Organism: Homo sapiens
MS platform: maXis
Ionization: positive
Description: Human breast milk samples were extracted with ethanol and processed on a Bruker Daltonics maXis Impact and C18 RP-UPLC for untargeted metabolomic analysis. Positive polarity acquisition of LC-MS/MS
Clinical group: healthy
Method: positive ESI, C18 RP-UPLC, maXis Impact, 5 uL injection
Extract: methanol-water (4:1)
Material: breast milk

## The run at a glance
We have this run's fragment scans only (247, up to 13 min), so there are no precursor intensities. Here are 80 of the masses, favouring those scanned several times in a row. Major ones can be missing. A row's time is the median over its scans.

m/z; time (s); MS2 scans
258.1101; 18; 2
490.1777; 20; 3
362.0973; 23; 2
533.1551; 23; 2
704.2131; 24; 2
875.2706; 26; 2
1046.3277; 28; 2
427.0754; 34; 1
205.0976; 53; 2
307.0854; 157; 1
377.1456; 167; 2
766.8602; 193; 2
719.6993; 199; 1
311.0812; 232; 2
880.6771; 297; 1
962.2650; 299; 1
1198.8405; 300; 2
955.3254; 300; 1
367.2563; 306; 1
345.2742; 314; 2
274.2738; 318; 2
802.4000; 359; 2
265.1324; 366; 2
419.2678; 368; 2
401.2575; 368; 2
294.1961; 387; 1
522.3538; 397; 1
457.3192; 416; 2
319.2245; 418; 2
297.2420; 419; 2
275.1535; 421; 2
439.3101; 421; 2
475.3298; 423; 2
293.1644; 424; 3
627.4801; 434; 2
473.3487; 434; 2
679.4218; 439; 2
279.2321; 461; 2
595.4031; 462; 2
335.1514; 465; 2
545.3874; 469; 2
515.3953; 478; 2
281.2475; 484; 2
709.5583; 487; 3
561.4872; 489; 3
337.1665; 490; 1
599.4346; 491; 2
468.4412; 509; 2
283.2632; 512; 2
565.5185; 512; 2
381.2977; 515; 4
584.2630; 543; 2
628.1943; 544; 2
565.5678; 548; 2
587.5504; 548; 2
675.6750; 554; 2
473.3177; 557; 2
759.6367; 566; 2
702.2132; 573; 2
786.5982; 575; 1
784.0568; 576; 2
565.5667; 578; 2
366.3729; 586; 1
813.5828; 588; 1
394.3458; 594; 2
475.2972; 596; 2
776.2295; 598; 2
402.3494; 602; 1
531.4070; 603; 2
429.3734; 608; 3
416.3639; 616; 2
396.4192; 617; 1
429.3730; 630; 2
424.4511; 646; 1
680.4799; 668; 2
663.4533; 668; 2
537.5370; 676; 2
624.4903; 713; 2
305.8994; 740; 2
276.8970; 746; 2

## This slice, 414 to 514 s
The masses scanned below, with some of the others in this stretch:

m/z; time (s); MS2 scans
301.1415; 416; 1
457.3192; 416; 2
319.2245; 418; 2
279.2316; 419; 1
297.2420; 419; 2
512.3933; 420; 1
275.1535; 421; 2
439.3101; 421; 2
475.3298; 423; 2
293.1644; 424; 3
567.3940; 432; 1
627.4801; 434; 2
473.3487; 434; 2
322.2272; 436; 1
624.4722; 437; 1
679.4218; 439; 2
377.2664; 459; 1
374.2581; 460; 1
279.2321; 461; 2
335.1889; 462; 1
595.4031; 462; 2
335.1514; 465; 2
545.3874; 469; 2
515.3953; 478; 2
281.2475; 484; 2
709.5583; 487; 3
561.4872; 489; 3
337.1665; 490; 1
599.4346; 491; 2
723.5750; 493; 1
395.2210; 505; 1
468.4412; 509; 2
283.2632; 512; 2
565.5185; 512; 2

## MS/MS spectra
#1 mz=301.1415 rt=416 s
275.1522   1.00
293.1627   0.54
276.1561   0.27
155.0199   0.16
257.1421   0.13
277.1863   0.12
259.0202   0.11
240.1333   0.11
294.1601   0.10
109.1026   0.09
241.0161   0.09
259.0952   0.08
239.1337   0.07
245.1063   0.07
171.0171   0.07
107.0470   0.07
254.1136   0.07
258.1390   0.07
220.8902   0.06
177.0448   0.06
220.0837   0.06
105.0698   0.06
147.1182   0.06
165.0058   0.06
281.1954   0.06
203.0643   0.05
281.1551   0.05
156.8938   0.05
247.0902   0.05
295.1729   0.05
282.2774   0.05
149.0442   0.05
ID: Ion formula C16H22NaO4+; adduct and structure open. Another ion of the same compound would help confirm this. Much of the strong signal is not assigned to this ion.

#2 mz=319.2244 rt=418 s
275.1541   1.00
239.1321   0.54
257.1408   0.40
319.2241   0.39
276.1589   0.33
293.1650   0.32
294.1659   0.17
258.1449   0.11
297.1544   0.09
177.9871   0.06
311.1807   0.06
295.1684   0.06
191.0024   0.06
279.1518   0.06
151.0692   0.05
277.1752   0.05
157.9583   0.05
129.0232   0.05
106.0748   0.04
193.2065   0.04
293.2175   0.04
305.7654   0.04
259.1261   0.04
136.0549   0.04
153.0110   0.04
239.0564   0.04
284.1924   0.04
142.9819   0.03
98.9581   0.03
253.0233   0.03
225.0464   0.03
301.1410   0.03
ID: Ion formula C18H32NaO3+; adduct and structure open. Another ion of the same compound would help confirm this. Much of the strong signal is not assigned to this ion.

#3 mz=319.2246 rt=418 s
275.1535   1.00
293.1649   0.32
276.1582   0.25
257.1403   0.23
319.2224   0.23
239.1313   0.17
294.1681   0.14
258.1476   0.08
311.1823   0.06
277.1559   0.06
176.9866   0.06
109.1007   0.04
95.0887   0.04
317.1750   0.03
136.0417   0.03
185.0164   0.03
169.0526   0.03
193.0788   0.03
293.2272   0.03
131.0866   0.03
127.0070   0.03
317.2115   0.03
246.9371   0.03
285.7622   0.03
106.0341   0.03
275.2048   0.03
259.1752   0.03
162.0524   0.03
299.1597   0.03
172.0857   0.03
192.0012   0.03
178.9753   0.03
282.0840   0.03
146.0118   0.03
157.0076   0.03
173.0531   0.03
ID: Ion formula C18H32NaO3+; adduct and structure open. Another ion of the same compound would help confirm this. Much of the strong signal is not assigned to this ion.

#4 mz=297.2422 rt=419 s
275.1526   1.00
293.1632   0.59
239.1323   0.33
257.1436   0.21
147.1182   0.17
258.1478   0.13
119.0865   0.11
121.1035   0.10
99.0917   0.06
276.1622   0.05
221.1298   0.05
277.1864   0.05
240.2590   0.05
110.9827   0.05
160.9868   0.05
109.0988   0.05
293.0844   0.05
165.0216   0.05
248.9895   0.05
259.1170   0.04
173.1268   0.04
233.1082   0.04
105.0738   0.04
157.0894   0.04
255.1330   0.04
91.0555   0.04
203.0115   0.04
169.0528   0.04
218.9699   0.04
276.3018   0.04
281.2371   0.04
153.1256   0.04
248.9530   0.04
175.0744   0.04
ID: Ion formula C18H33O3+; adduct and structure open. A better scan would help confirm this. Much of the strong signal is not assigned to this ion.

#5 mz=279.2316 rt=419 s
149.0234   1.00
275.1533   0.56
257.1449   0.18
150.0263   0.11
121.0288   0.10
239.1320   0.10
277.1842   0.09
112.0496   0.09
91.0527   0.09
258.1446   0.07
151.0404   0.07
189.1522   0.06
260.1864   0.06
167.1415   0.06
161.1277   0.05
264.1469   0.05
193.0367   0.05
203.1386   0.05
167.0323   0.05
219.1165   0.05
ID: Best ion formula, uncertain: C18H31O2+. A better scan would help confirm this. Much of the strong signal is not assigned to this ion.

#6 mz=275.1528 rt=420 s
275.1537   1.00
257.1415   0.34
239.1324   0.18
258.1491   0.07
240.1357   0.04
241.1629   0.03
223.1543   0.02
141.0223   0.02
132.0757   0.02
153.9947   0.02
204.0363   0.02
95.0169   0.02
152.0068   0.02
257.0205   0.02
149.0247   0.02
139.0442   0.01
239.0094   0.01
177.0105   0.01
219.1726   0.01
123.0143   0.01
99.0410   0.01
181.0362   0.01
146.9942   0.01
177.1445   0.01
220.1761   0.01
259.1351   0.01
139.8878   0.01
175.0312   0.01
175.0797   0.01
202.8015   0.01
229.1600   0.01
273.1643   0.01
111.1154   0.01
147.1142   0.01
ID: Mass differences fit H2O to 257.1415, 2 H2O to 239.1324.

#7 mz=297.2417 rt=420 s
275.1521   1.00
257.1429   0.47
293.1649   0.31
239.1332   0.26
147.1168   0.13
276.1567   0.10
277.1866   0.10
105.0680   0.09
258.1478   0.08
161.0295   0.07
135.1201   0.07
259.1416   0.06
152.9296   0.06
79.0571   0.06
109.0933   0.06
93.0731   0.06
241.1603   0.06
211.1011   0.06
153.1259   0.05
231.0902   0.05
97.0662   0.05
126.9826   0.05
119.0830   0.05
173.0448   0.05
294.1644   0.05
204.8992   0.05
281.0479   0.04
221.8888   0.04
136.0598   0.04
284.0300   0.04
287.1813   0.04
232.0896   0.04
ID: Ion formula C18H33O3+; adduct and structure open. A better scan would help confirm this. Much of the strong signal is not assigned to this ion.

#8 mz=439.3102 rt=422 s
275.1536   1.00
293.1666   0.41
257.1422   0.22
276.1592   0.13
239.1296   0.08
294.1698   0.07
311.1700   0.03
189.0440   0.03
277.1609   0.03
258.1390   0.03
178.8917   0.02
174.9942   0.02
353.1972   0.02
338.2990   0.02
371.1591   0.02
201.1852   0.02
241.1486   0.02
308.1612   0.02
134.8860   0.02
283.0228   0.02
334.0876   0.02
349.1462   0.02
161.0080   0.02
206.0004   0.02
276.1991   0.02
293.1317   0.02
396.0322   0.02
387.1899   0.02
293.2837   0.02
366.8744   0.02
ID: Candidate ion formulas, none certain: C23H43N4O2S+, score 0.09.

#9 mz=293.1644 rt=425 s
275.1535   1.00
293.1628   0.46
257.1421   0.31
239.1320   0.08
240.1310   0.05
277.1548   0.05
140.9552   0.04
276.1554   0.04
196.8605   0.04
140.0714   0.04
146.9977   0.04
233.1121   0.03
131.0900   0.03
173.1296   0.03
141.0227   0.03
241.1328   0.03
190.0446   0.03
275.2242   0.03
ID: Mass differences fit H2O to 275.1535, 2 H2O to 257.1421.

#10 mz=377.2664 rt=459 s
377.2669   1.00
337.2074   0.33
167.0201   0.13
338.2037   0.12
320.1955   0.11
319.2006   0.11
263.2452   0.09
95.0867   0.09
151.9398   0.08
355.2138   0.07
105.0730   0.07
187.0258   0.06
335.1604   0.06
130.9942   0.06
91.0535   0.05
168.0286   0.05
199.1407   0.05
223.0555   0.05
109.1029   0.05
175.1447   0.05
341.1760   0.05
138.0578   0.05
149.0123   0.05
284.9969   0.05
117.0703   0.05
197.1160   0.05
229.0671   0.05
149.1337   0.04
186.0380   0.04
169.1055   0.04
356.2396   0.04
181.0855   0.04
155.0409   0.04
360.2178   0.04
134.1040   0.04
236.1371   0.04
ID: Best ion formula, uncertain: C21H38NaO4+. Another ion of the same compound would help confirm this.

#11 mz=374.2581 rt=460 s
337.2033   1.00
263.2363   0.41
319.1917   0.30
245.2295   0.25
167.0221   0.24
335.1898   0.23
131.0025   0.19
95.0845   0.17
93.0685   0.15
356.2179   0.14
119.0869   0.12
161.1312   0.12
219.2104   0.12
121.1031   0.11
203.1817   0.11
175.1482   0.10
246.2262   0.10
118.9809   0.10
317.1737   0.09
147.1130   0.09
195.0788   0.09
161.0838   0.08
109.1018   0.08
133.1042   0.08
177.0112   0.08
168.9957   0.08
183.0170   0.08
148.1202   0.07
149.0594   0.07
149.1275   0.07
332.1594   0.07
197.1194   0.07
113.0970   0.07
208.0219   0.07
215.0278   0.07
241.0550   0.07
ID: By mass alone: 147.1130 C6H15N2O2+, 109.1018 C8H13+.

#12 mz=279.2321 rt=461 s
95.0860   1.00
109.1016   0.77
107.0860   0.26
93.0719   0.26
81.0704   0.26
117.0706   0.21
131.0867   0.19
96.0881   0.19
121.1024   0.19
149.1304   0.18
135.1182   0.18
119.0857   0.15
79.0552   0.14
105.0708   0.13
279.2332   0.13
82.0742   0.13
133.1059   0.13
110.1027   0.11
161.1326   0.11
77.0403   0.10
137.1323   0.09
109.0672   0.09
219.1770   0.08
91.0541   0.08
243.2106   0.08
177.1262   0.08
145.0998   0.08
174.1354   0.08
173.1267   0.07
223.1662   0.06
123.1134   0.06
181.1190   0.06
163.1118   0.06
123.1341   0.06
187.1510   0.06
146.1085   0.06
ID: Ion formula C18H31O2+; adduct and structure open. A better scan would help confirm this. Confidence 0.98.
Assigned peaks:
- 81.0704 = C6H9+ (loss of C12H22O2)
- 91.0541 = C7H7+ (loss of C11H24O2)
- 95.0860 = C7H11+ (loss of C11H20O2)
- 105.0708 = C8H9+ (loss of C10H22O2)
- 107.0860 = C8H11+ (loss of C10H20O2)
- 109.1016 = C8H13+ (loss of C10H18O2)
- 117.0706 = C9H9+
- 119.0857 = C9H11+ (loss of C9H20O2)
- 137.1323 = C10H17+ (loss of C8H14O2)
- 161.1326 = C12H17+ (loss of C6H14O2)
- 163.1118 = C11H15O+ (loss of C7H16O)
- 243.2106 = C18H27+ (loss of 2 H2O)
- 279.2332 = precursor

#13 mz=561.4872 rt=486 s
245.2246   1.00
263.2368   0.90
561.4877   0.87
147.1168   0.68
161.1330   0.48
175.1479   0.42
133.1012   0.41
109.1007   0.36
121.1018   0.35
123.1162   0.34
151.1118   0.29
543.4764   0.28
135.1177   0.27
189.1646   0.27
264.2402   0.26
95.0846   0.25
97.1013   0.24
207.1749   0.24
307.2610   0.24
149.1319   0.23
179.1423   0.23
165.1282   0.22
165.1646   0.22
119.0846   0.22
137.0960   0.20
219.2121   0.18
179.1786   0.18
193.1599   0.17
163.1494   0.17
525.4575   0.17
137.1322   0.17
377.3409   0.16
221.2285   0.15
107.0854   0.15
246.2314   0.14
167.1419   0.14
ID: Ion formula C36H65O4+; adduct and structure open. Confidence 1.00. Class: Fatty Acyls.
Assigned peaks:
- 95.0846 = C7H11+
- 97.1013 = C7H13+
- 107.0854 = C8H11+
- 109.1007 = C8H13+
- 119.0846 = C9H11+
- 121.1018 = C9H13+
- 123.1162 = C9H15+
- 133.1012 = C10H13+
- 135.1177 = C10H15+
- 137.0960 = C9H13O+
- 137.1322 = C10H17+
- 147.1168 = C11H15+
- 149.1319 = C11H17+
- 151.1118 = C10H15O+
- 161.1330 = C12H17+
- 165.1282 = C11H17O+
- 165.1646 = C12H21+
- 167.1419 = C11H19O+
- 175.1479 = C13H19+
- 179.1423 = C12H19O+
- 179.1786 = C13H23+
- 189.1646 = C14H21+
- 207.1749 = C14H23O+
- 263.2368 = C18H31O+
- 377.3409 = C25H45O2+ (loss of C11H20O2)
- 543.4764 = C36H63O3+ (loss of H2O)
- 561.4877 = precursor

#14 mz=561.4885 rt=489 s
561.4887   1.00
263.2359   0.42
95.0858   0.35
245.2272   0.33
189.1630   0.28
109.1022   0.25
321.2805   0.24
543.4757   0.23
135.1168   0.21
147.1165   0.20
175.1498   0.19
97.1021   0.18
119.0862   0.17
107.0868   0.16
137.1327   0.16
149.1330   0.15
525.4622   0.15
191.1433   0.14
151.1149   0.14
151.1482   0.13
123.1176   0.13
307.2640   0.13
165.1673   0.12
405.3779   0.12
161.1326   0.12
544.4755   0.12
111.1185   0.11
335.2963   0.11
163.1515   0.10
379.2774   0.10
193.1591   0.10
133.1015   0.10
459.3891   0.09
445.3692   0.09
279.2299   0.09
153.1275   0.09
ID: Ion formula C36H65O4+; adduct and structure open. A better scan would help confirm this. Confidence 0.97.
Assigned peaks:
- 95.0858 = C7H11+
- 97.1021 = C7H13+
- 119.0862 = C9H11+
- 123.1176 = C9H15+
- 133.1015 = C10H13+
- 135.1168 = C10H15+
- 137.1327 = C10H17+
- 147.1165 = C11H15+
- 149.1330 = C11H17+
- 151.1482 = C11H19+
- 153.1275 = C10H17O+
- 161.1326 = C12H17+
- 189.1630 = C14H21+
- 191.1433 = C13H19O+
- 193.1591 = C13H21O+
- 245.2272 = C18H29+
- 263.2359 = C18H31O+
- 307.2640 = C20H35O2+
- 445.3692 = C29H49O3+ (loss of C7H16O)
- 543.4757 = C36H63O3+ (loss of H2O)
- 561.4887 = precursor

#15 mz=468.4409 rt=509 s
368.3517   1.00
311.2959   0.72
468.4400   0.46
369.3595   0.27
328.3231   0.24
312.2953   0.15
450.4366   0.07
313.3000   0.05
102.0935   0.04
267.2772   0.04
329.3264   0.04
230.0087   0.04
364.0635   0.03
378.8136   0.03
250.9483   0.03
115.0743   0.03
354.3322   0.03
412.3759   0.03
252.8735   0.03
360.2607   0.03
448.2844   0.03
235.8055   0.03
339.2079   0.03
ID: [M+H]+ of C29H57NO3; probably CCCCCCCCCCCCCCCCCC(=O)OCCN1C(C)(C)CC(O)CC1(C)C or a near isomer. Confidence 0.71. Class: Fatty Acyls. A better scan would help confirm this.
Assigned peaks:
- 311.2959 = C20H39O2+ (loss of C9H19NO)
- 368.3517 = C23H46NO2+ (loss of C6H12O)
- 468.4400 = precursor

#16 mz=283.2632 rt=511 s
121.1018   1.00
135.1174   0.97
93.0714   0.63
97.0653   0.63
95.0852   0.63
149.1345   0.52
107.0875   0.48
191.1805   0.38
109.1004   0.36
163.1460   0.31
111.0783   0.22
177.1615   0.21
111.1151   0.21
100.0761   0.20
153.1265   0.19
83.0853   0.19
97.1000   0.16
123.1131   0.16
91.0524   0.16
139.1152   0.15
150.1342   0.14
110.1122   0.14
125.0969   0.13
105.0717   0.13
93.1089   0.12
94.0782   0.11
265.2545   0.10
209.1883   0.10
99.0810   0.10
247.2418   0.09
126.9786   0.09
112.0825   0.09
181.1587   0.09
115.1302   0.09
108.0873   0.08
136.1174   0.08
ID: Ion formula C18H35O2+; adduct and structure open. A better scan would help confirm this.

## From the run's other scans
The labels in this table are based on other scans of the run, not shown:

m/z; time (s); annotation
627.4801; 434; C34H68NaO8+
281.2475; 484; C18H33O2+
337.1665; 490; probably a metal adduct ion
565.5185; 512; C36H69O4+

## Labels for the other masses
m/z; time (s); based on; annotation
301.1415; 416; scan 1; probably C16H22NaO4+ (the spectrum may be mixed)
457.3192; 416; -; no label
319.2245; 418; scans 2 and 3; probably C18H32NaO3+ (the spectrum may be mixed)
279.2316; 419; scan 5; tentatively C18H31O2+ (the spectrum may be mixed)
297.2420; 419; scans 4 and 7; probably C18H33O3+ (the spectrum may be mixed)
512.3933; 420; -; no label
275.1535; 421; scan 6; no label
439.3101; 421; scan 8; no label
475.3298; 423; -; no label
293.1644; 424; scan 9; no label
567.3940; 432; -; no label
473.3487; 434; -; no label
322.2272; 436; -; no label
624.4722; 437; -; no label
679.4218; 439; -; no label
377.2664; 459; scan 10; tentatively C21H38NaO4+
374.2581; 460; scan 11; no label
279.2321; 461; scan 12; probably C18H31O2+
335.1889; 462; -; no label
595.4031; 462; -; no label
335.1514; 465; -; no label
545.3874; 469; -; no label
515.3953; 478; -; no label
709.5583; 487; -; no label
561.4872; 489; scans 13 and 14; C36H65O4+
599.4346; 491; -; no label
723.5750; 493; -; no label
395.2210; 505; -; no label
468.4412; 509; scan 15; likely CCCCCCCCCCCCCCCCCC(=O)OCCN1C(C)(C)CC(O)CC1(C)C or an isomer, C29H57NO3 [M+H]+, usually a lab contaminant
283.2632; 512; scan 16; probably C18H35O2+